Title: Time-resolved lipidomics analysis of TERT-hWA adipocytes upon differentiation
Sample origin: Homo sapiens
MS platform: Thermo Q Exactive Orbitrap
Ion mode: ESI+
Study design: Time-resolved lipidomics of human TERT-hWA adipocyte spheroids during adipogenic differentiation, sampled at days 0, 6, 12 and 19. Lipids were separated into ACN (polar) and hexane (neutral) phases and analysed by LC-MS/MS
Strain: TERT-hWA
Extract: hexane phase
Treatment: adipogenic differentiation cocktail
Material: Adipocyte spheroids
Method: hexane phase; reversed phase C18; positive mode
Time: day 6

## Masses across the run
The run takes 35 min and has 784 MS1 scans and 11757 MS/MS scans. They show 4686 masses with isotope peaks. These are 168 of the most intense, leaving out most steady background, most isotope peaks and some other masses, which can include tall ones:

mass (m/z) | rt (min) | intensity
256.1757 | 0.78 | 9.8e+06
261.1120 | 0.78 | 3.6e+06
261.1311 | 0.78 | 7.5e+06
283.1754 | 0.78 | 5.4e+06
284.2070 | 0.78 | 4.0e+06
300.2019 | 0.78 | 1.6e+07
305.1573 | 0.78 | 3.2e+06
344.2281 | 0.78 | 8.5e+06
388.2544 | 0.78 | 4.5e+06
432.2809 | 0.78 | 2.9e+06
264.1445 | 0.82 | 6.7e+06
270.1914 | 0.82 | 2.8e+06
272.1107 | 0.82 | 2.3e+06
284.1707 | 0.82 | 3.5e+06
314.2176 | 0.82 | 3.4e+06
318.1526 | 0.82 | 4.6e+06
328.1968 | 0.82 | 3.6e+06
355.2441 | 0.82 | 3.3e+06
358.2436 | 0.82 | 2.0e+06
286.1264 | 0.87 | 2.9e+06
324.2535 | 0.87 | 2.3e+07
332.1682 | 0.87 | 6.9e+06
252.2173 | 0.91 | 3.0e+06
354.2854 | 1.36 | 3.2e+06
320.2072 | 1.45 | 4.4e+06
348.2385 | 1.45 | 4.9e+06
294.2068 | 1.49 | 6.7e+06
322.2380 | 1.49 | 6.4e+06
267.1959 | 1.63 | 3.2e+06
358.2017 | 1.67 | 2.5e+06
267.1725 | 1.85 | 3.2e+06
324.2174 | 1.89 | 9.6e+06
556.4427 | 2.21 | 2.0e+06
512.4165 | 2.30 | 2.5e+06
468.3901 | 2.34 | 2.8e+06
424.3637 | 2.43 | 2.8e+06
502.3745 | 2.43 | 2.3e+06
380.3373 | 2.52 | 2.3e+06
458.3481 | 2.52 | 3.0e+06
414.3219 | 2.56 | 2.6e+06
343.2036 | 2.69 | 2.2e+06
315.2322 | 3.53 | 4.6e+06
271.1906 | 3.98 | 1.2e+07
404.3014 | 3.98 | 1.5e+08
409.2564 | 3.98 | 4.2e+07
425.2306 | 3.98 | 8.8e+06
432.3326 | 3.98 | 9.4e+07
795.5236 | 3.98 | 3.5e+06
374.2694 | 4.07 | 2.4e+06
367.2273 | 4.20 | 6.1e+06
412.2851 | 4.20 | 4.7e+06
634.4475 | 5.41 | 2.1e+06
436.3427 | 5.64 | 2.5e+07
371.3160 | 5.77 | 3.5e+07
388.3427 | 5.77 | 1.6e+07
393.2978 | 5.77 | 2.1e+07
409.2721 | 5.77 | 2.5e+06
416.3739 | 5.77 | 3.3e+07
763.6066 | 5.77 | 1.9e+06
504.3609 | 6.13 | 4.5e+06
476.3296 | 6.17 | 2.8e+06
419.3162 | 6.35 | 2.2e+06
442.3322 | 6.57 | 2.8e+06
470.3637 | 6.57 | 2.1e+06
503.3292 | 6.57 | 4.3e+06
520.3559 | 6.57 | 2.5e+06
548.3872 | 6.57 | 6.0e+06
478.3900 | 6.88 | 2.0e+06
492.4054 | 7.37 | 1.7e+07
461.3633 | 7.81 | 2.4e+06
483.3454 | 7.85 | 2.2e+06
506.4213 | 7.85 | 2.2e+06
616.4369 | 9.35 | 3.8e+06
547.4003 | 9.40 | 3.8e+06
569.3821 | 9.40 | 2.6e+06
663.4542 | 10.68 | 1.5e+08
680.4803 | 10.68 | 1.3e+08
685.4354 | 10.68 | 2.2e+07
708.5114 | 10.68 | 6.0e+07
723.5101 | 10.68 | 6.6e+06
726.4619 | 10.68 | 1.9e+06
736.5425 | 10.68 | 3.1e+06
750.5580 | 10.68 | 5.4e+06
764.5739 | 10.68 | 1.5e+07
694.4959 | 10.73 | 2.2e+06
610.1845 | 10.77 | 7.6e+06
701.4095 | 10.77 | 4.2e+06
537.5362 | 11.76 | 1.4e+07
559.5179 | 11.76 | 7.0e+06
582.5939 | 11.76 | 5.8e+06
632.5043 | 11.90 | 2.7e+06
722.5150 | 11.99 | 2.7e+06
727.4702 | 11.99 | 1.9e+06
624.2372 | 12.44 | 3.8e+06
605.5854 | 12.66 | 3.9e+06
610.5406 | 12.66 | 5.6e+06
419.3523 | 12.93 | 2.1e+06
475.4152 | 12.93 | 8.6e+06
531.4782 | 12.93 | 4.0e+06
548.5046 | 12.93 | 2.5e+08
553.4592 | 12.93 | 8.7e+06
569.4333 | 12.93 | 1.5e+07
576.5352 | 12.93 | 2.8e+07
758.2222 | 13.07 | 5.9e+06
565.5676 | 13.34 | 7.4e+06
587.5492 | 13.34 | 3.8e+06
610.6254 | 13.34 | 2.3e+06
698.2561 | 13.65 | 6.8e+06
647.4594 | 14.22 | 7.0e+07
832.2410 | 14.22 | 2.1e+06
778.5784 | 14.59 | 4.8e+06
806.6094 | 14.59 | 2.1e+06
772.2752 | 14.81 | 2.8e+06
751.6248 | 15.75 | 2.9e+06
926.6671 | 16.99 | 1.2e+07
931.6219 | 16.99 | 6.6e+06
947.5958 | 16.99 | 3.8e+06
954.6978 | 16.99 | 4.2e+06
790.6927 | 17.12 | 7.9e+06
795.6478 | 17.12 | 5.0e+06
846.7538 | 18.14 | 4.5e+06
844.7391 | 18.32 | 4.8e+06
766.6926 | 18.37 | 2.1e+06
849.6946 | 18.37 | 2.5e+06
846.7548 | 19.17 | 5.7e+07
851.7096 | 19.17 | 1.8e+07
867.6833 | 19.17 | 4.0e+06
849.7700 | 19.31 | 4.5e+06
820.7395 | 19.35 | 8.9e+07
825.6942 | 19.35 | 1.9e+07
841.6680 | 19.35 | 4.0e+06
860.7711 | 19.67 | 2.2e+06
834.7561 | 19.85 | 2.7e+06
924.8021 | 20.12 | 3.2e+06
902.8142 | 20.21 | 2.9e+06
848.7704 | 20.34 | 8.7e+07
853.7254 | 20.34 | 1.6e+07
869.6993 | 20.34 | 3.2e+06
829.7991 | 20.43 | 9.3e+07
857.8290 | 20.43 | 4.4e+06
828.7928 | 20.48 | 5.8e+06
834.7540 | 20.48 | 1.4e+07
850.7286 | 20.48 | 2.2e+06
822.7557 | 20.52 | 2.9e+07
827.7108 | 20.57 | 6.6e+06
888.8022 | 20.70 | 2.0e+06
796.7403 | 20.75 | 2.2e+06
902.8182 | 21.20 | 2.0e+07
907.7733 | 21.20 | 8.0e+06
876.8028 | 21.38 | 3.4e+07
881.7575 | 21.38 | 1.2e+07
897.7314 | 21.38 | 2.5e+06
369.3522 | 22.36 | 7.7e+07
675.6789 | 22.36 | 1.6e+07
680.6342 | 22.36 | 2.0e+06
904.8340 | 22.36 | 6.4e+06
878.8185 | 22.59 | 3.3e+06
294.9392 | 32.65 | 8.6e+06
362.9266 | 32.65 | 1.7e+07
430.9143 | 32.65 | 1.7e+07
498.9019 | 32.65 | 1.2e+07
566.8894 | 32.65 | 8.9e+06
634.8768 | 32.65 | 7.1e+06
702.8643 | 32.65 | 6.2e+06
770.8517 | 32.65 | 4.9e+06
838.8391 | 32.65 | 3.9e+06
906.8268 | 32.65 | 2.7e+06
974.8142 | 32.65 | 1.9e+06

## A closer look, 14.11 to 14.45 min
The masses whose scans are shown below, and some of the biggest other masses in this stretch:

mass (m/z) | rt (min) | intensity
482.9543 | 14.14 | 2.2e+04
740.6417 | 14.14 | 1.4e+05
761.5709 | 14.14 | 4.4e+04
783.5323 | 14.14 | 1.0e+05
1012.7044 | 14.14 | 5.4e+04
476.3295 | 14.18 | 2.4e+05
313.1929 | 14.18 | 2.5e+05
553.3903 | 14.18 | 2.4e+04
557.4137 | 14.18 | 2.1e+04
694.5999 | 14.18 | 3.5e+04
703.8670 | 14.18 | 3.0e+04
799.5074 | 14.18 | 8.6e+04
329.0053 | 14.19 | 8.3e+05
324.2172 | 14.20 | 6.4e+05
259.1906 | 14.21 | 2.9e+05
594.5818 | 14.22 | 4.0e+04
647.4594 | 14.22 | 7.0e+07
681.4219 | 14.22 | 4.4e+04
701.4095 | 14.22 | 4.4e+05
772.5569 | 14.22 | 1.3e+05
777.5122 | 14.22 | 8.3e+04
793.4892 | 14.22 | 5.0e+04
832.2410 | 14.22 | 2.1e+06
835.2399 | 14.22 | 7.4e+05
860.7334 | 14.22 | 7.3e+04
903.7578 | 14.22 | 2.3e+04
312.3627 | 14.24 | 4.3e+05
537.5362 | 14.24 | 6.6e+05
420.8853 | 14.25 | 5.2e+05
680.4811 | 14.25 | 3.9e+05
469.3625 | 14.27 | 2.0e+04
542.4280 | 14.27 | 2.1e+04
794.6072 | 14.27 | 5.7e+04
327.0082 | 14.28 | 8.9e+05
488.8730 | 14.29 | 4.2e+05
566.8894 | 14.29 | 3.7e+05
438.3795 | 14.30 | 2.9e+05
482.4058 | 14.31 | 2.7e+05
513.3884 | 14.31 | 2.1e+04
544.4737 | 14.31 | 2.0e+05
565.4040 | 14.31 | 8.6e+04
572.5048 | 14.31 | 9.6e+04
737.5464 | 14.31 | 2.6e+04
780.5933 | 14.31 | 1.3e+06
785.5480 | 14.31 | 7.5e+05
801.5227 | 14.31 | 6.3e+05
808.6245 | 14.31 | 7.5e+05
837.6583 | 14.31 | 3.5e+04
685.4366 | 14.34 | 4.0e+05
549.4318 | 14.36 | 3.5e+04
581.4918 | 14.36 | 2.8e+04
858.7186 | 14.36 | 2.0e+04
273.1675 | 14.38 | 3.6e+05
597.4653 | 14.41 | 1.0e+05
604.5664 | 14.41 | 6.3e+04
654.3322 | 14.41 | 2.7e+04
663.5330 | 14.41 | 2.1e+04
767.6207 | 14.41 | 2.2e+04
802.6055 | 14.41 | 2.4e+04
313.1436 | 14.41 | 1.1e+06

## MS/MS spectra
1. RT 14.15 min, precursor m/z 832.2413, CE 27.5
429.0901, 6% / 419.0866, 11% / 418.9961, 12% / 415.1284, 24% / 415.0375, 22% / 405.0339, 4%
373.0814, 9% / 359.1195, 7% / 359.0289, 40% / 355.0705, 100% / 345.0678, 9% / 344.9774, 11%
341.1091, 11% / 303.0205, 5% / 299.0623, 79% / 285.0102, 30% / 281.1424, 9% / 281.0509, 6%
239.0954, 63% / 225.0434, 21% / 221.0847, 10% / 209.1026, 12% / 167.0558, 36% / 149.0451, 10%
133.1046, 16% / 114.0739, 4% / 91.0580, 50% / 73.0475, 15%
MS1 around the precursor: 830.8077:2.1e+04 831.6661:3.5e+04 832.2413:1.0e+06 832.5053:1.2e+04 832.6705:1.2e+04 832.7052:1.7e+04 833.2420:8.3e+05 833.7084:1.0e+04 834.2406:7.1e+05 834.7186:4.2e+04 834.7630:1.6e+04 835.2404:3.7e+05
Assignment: Reads as siloxane background ion. Confidence 0.95.

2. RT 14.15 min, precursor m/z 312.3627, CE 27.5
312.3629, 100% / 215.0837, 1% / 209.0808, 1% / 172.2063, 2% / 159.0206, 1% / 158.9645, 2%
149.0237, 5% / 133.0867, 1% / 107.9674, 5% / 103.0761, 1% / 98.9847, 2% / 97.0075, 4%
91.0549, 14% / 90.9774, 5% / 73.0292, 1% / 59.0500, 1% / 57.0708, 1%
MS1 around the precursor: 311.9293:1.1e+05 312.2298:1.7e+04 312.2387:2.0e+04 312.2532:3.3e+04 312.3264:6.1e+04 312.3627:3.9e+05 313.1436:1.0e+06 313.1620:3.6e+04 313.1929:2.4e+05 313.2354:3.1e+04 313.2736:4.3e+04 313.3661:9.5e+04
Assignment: Best ion formula, uncertain: C21H46N+. The call may need more than this one scan.

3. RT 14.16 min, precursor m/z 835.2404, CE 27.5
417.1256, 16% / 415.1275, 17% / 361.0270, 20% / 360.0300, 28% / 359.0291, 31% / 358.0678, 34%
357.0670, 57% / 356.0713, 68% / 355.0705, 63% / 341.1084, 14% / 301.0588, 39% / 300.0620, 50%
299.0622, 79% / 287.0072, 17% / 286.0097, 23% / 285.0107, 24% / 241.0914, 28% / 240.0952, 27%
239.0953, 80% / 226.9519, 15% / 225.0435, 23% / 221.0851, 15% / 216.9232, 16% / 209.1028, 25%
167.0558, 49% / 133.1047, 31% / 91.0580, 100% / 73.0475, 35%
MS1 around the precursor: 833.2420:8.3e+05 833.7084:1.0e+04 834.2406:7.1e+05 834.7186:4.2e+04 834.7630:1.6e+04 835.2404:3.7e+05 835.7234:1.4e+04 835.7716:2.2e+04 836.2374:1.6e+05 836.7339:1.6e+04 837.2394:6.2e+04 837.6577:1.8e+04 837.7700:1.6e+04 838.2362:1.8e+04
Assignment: No confident formula. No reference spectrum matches.

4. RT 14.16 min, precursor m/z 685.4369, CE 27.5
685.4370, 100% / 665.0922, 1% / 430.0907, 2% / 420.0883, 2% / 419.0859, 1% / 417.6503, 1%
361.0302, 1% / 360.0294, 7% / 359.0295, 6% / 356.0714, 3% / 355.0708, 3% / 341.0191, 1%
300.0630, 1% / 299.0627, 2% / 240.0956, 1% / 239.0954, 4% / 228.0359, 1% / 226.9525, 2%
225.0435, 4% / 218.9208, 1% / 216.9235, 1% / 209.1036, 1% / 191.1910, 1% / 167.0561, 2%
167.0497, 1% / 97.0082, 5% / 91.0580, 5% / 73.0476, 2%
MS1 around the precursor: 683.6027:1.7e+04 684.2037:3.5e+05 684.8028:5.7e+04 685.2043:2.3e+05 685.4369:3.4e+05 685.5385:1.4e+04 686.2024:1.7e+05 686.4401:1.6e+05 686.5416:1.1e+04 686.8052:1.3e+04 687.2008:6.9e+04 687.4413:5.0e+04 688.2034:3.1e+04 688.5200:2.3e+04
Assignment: Composition C42H63NaO4P+; not identified further. Another ion of the same compound would help confirm this.

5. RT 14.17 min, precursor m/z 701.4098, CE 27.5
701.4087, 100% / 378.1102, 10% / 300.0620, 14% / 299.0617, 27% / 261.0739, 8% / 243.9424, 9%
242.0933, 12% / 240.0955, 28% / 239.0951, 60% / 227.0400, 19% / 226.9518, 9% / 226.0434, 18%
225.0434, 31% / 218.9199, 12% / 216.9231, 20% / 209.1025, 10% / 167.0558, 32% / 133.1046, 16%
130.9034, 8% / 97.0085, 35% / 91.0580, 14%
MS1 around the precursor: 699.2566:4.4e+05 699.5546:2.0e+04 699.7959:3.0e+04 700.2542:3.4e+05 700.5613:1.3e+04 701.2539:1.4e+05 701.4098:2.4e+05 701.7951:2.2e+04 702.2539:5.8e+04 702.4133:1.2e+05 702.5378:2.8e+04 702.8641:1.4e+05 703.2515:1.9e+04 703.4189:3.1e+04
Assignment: Best ion formula, uncertain: C42H63KO4P+. Another ion of the same compound would help confirm this.

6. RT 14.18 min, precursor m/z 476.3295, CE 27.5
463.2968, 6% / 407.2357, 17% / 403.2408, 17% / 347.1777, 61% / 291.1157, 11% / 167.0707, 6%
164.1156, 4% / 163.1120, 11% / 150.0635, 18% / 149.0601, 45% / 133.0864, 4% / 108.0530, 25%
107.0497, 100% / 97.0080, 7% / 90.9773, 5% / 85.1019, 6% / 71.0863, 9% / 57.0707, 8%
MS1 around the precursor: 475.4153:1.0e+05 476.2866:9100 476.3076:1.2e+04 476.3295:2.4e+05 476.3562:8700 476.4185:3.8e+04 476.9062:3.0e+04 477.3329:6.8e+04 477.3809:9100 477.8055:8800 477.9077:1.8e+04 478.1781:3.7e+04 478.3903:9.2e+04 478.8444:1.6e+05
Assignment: Small ions: 163.1120 C11H15O+, 107.0497 C7H7O+, 85.1019 C6H13+, 71.0863 C5H11+, 57.0707 C4H9+. Ranked ion formulas (unconfirmed): C28H47NO3P+, score 0.33. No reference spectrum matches.

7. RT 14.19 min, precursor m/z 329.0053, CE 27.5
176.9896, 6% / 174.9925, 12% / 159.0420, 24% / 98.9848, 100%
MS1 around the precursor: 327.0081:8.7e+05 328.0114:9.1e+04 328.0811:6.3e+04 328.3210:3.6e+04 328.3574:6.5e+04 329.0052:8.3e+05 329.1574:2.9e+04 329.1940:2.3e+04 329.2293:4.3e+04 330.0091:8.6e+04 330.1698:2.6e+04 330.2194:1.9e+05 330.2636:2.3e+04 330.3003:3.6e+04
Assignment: Best ion formula, uncertain: C9H19Cl3O4P+. What was isolated is the M+2 isotope of that ion.

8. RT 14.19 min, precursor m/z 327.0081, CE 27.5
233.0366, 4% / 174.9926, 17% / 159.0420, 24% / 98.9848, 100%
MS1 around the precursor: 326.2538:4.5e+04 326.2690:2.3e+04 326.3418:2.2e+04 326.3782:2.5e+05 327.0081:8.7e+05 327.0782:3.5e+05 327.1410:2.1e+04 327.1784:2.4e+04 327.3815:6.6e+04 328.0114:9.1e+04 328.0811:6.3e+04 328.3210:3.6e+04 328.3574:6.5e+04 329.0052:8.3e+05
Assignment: Best ion formula, uncertain: C9H19Cl3O4P+.

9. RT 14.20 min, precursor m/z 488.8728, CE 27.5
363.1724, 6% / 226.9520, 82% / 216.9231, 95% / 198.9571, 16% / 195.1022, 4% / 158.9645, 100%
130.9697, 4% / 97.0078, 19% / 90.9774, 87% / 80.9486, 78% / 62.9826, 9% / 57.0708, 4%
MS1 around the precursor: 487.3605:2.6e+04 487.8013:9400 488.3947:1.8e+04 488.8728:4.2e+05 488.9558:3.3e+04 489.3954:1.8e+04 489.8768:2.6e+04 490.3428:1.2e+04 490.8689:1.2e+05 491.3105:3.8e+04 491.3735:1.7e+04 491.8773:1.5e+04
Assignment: Reads as inorganic or metal-containing ion. Confidence 0.80.

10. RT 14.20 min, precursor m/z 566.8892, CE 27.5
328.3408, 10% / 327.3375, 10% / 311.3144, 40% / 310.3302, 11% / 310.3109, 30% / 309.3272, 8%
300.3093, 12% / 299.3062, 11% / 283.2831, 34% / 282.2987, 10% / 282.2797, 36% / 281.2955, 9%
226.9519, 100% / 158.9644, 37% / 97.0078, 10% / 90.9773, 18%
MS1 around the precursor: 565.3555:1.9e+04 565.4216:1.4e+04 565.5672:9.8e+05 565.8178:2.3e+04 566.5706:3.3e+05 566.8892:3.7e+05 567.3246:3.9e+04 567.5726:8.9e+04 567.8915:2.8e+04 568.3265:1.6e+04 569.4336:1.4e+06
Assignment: Reads as salt cluster ion. Confidence 0.82.

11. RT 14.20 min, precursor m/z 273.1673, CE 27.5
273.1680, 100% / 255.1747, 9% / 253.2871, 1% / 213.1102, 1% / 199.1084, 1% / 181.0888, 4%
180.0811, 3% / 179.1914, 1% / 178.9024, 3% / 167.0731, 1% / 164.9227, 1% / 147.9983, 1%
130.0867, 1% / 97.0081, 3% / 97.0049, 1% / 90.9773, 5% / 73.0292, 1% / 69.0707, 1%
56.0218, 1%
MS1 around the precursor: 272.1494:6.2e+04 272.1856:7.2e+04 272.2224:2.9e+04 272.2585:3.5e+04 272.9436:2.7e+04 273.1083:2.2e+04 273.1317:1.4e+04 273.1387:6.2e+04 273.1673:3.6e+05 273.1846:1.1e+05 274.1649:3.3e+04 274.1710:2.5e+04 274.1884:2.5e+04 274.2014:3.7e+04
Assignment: Composition C12H26NaO5+; not identified further. Another ion of the same compound would help confirm this.

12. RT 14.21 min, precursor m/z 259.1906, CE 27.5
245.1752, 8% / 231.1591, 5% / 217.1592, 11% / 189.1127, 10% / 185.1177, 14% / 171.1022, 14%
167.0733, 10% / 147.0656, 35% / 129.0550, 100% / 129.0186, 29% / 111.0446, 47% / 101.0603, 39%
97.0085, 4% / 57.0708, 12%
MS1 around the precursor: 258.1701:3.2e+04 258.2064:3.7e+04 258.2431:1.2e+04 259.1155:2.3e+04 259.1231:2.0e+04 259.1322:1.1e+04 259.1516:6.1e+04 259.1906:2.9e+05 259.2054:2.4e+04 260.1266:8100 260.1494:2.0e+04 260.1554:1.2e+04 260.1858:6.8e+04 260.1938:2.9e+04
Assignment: Ion C14H27O4+, likely [M+H]+ of C14H26O4; structure open. Confidence 1.00.
Peak assignments:
  m/z 57.0708 C4H9+
  m/z 101.0603 C5H9O2+
  m/z 111.0446 C6H7O2+
  m/z 129.0550 C6H9O3+
  m/z 147.0656 C6H11O4+
  m/z 171.1022 C9H15O3+ (C5H12O lost)
  m/z 185.1177 C10H17O3+ (C4H10O lost)
  m/z 189.1127 C9H17O4+ (C5H10 lost)
  m/z 245.1752 C13H25O4+ (CH2 lost)

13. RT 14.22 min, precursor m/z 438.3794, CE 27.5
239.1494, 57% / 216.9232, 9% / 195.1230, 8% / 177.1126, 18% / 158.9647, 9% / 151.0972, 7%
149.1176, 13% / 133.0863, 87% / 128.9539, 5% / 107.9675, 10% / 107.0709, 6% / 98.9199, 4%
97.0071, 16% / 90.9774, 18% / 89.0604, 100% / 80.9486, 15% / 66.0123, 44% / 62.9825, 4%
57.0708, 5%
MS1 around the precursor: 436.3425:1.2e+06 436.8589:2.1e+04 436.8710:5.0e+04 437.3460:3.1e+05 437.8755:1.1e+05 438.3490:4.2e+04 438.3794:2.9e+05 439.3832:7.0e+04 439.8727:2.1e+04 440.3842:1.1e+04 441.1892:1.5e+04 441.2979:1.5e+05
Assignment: Ion C23H52NO6+, likely [M+NH4]+ of C23H48O6; structure open. Confidence 0.85. Likely class: Organooxygen compounds.
Chance of each structure for C23H48O6 [M+NH4]+:
  2-[2-[2-[2-(2-tridecoxyethoxy)ethoxy]ethoxy]ethoxy]ethanol, CCCCCCCCCCCCCOCCOCCOCCOCCOCCO, p=0.20
  CCCCCCCCCCCC(C)OCCOCCOCCOCCOCCO (in silico), p=0.08
  other, p=0.72
Peak assignments:
  m/z 57.0708 C4H9+
  m/z 107.0709 C4H11O3+
  m/z 149.1176 C7H17O3+
  m/z 151.0972 C6H15O4+
  m/z 195.1230 C8H19O5+
  m/z 239.1494 C10H23O6+

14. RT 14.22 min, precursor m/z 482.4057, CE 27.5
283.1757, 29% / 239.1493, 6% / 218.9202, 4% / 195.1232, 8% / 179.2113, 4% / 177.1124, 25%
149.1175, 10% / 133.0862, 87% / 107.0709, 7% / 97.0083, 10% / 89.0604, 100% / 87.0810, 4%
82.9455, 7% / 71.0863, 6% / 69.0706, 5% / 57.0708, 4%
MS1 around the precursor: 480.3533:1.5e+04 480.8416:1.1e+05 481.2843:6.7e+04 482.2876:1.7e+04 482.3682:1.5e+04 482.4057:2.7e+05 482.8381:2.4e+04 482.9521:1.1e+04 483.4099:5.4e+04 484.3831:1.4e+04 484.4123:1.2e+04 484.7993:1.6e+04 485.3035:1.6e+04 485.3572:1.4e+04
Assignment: Ion C25H56NO7+, likely [M+NH4]+ of C25H52O7; structure open. Confidence 0.89. Likely class: Organooxygen compounds.
Chance of each structure for C25H52O7 [M+NH4]+:
  CCCCCCCCCCCCCOCCOCCOCCOCCOCCOCCO, p=0.27
  CCCCCCCCCCCC(C)OCCOCCOCCOCCOCCOCCO (in silico), p=0.08
  other, p=0.65
Peak assignments:
  m/z 57.0708 C4H9+
  m/z 69.0706 C5H9+
  m/z 71.0863 C5H11+
  m/z 87.0810 C5H11O+
  m/z 107.0709 C4H11O3+
  m/z 149.1175 C7H17O3+
  m/z 195.1232 C8H19O5+
  m/z 239.1493 C10H23O6+
  m/z 283.1757 C12H27O7+

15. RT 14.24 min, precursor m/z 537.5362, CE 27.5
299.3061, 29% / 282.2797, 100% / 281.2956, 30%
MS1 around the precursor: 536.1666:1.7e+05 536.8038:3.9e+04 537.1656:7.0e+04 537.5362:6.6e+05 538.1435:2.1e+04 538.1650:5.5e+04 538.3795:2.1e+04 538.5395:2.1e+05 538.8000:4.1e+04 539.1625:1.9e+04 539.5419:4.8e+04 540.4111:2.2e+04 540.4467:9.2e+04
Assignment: [M+H]+ of C34H68N2O2; probably N-[2-(hexadecanoylamino)ethyl]hexadecanamide, CCCCCCCCCCCCCCCC(=O)NCCNC(=O)CCCCCCCCCCCCCCC or a near isomer. Confidence 0.73.
Peak assignments:
  m/z 281.2956 C18H37N2+
  m/z 282.2797 C18H36NO+
  m/z 299.3061 C18H39N2O+

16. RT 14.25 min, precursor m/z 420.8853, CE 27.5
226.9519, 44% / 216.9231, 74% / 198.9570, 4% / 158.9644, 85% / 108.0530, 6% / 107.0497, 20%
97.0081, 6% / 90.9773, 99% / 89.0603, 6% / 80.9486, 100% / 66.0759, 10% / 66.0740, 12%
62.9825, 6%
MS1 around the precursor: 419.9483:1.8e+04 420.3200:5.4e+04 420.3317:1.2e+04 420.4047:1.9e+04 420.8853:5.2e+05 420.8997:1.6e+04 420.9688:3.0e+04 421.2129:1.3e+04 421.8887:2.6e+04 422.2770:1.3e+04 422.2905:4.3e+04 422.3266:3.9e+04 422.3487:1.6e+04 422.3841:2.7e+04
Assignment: Reads as inorganic or metal-containing ion. Confidence 0.80.

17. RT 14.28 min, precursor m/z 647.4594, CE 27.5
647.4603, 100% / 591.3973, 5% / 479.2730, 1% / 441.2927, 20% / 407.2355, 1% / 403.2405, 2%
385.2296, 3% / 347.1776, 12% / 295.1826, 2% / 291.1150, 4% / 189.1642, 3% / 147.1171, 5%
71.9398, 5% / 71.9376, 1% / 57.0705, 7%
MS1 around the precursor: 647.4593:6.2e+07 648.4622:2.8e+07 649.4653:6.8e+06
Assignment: Tentatively Irgafos 168, CC(C)(C)c1ccc(OP(Oc2ccc(C(C)(C)C)cc2C(C)(C)C)Oc2ccc(C(C)(C)C)cc2C(C)(C)C)c(C(C)(C)C)c1 (C42H63O3P, [M+H]+). Confidence 0.61.
Chance of each structure for C42H63O3P [M+H]+:
  Irgafos 168, CC(C)(C)c1ccc(OP(Oc2ccc(C(C)(C)C)cc2C(C)(C)C)Oc2ccc(C(C)(C)C)cc2C(C)(C)C)c(C(C)(C)C)c1, p=0.61
  tris(3,5-ditert-butylphenyl) phosphite, CC(C)(C)c1cc(OP(Oc2cc(C(C)(C)C)cc(C(C)(C)C)c2)Oc2cc(C(C)(C)C)cc(C(C)(C)C)c2)cc(C(C)(C)C)c1, p=0.07
  other, p=0.32
Peak assignments:
  m/z 57.0705 C4H9+
  m/z 147.1171 C11H15+
  m/z 189.1642 C14H21+
  m/z 291.1150 C16H20O3P+
  m/z 347.1776 C20H28O3P+
  m/z 403.2405 C24H36O3P+
  m/z 479.2730 C30H40O3P+
  m/z 591.3973 C38H56O3P+ (C4H8 lost)
  m/z 647.4603 precursor

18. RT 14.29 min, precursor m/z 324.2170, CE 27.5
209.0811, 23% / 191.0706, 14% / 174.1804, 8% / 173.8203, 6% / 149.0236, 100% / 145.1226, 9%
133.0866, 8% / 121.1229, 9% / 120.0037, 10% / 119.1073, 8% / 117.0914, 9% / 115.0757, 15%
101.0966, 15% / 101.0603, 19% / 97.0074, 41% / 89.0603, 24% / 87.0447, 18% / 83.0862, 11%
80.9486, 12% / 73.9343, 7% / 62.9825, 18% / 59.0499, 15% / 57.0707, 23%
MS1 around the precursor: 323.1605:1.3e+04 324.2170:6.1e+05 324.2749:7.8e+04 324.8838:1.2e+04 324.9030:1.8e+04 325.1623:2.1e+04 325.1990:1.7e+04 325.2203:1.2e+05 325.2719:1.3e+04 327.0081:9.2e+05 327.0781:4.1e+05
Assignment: Ion C18H30NO4+, likely [M+NH4]+ of C18H26O4; structure open. Confidence 0.71. Likely class: Benzene and substituted derivatives.
Chance of each structure for C18H26O4 [M+NH4]+:
  2-O-heptyl 1-O-propyl benzene-1,2-dicarboxylate, CCCCCCCOC(=O)c1ccccc1C(=O)OCCC, p=0.16
  CCCOC(=O)c1ccccc1C(=O)OC(C(C)C)C(C)C, p=0.06
  4-O-heptyl 1-O-propyl benzene-1,4-dicarboxylate, CCCCCCCOC(=O)c1ccc(C(=O)OCCC)cc1, p=0.05
  3-O-heptyl 1-O-propyl benzene-1,3-dicarboxylate, CCCCCCCOC(=O)c1cccc(C(=O)OCCC)c1, p=0.03
  other, p=0.70
Peak assignments:
  m/z 57.0707 C4H9+
  m/z 59.0499 C3H7O+
  m/z 83.0862 C6H11+
  m/z 87.0447 C4H7O2+
  m/z 101.0603 C5H9O2+
  m/z 101.0966 C6H13O+
  m/z 115.0757 C6H11O2+
  m/z 117.0914 C6H13O2+
  m/z 119.1073 C6H15O2+
  m/z 145.1226 C8H17O2+
  m/z 149.0236 C8H5O3+
  m/z 209.0811 C11H13O4+

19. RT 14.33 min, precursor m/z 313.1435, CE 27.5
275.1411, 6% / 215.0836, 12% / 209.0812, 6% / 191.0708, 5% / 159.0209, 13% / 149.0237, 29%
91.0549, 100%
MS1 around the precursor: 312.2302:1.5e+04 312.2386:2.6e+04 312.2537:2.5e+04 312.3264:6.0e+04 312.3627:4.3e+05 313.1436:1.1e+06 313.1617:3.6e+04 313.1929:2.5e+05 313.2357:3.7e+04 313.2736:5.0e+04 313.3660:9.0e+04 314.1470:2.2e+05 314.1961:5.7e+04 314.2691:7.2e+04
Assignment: [M+H]+ of C19H20O4; probably Benzyl butyl phthalate, CCCCOC(=O)c1ccccc1C(=O)OCc1ccccc1 or a near isomer. Confidence 0.83.
Peak assignments:
  m/z 91.0549 C7H7+
  m/z 149.0237 C8H5O3+
  m/z 191.0708 C11H11O3+
  m/z 209.0812 C11H13O4+

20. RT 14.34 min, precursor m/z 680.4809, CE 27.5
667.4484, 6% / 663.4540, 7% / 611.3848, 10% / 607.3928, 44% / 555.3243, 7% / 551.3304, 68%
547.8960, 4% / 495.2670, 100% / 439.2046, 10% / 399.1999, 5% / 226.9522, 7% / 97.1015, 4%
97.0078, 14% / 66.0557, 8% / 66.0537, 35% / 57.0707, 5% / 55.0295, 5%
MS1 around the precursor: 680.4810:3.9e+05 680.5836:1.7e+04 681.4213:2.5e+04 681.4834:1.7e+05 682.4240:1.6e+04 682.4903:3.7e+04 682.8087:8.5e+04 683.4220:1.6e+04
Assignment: Tentatively Tris(2,4-di-tert-butylphenyl)phosphate, CC(C)(C)c1ccc(OP(=O)(Oc2ccc(C(C)(C)C)cc2C(C)(C)C)Oc2ccc(C(C)(C)C)cc2C(C)(C)C)c(C(C)(C)C)c1 (C42H63O4P, [M+NH4]+). Confidence 0.62.
Chance of each structure for C42H63O4P [M+NH4]+:
  Tris(2,4-di-tert-butylphenyl)phosphate, CC(C)(C)c1ccc(OP(=O)(Oc2ccc(C(C)(C)C)cc2C(C)(C)C)Oc2ccc(C(C)(C)C)cc2C(C)(C)C)c(C(C)(C)C)c1, p=0.62
  other, p=0.38
Peak assignments:
  m/z 57.0707 C4H9+
  m/z 97.1015 C7H13+
  m/z 439.2046 C26H32O4P+
  m/z 495.2670 C30H40O4P+
  m/z 551.3304 C34H48O4P+
  m/z 607.3928 C38H56O4P+ (C4H11N lost)

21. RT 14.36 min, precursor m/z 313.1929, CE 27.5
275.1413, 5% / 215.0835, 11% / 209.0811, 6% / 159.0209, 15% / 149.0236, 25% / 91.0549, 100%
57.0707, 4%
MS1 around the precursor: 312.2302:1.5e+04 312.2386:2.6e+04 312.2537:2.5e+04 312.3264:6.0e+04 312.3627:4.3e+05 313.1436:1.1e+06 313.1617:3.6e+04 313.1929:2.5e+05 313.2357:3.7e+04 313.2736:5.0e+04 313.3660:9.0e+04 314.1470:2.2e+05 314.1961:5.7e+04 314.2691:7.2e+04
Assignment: Small ions: 91.0549 C7H7+. Ranked ion formulas (unconfirmed): C17H30O3P+, score 0.17. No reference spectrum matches. The spectrum may be mixed.

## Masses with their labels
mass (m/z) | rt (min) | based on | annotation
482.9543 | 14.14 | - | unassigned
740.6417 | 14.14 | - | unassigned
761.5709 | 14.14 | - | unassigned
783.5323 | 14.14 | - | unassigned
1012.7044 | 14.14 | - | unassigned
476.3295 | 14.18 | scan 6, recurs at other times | unassigned (perhaps background, or a peak's tail)
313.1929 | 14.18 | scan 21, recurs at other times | unassigned (perhaps background, or a peak's tail)
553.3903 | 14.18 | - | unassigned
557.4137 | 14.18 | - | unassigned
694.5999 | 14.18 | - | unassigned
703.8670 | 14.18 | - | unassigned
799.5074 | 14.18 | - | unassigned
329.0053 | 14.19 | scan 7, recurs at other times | perhaps an isotope peak of C9H19Cl3O4P+ (perhaps background, or a peak's tail)
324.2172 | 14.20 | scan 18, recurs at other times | probably C18H26O4 [M+NH4]+ (perhaps background, or a peak's tail)
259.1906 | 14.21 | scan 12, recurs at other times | probably C14H26O4 [M+H]+ (perhaps background, or a peak's tail)
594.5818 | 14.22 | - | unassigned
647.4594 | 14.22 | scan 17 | tentatively Irgafos 168, C42H63O3P [M+H]+, usually a lab contaminant
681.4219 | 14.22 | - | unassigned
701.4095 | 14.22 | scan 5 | tentatively C42H63KO4P+
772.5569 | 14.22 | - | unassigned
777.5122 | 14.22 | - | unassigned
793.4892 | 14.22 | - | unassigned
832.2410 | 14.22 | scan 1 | probably a siloxane background ion
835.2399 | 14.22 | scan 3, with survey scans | probably an isotope peak of 832.2410
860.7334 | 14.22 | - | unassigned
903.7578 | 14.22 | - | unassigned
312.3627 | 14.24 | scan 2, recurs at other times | tentatively C21H46N+ (perhaps background, or a peak's tail)
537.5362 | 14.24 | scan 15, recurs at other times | likely N-[2-(hexadecanoylamino)ethyl]hexadecanamide or an isomer, C34H68N2O2 [M+H]+, usually a lab contaminant (perhaps background, or a peak's tail)
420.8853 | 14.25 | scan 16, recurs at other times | probably an inorganic or metal-containing ion (perhaps background, or a peak's tail)
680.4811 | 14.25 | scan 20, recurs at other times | tentatively Tris(2,4-di-tert-butylphenyl)phosphate, C42H63O4P [M+NH4]+, usually a lab contaminant (perhaps background, or a peak's tail)
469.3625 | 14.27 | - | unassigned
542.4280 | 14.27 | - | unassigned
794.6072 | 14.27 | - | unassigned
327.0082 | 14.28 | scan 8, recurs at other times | tentatively C9H19Cl3O4P+ (perhaps background, or a peak's tail)
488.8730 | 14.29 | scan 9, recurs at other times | probably an inorganic or metal-containing ion (perhaps background, or a peak's tail)
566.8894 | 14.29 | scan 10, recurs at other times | probably a salt cluster ion (perhaps background, or a peak's tail)
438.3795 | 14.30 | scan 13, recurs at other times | probably C23H48O6 [M+NH4]+ (perhaps background, or a peak's tail)
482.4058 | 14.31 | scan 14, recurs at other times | probably C25H52O7 [M+NH4]+ (perhaps background, or a peak's tail)
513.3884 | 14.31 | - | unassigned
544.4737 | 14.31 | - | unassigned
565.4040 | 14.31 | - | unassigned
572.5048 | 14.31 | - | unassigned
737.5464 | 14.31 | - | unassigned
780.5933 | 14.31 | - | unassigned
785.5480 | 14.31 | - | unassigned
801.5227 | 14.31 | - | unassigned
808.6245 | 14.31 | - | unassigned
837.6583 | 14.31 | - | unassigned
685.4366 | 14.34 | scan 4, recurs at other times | probably C42H63NaO4P+ (perhaps background, or a peak's tail)
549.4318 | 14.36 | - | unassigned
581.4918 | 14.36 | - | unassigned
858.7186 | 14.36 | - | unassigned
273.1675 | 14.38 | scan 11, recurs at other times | probably C12H26NaO5+ (perhaps background, or a peak's tail)
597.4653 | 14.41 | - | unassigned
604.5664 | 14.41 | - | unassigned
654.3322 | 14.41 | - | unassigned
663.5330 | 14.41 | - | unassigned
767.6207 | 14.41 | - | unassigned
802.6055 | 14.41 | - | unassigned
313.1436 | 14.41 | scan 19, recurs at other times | likely Benzyl butyl phthalate or an isomer, C19H20O4 [M+H]+, usually a lab contaminant (perhaps background, or a peak's tail)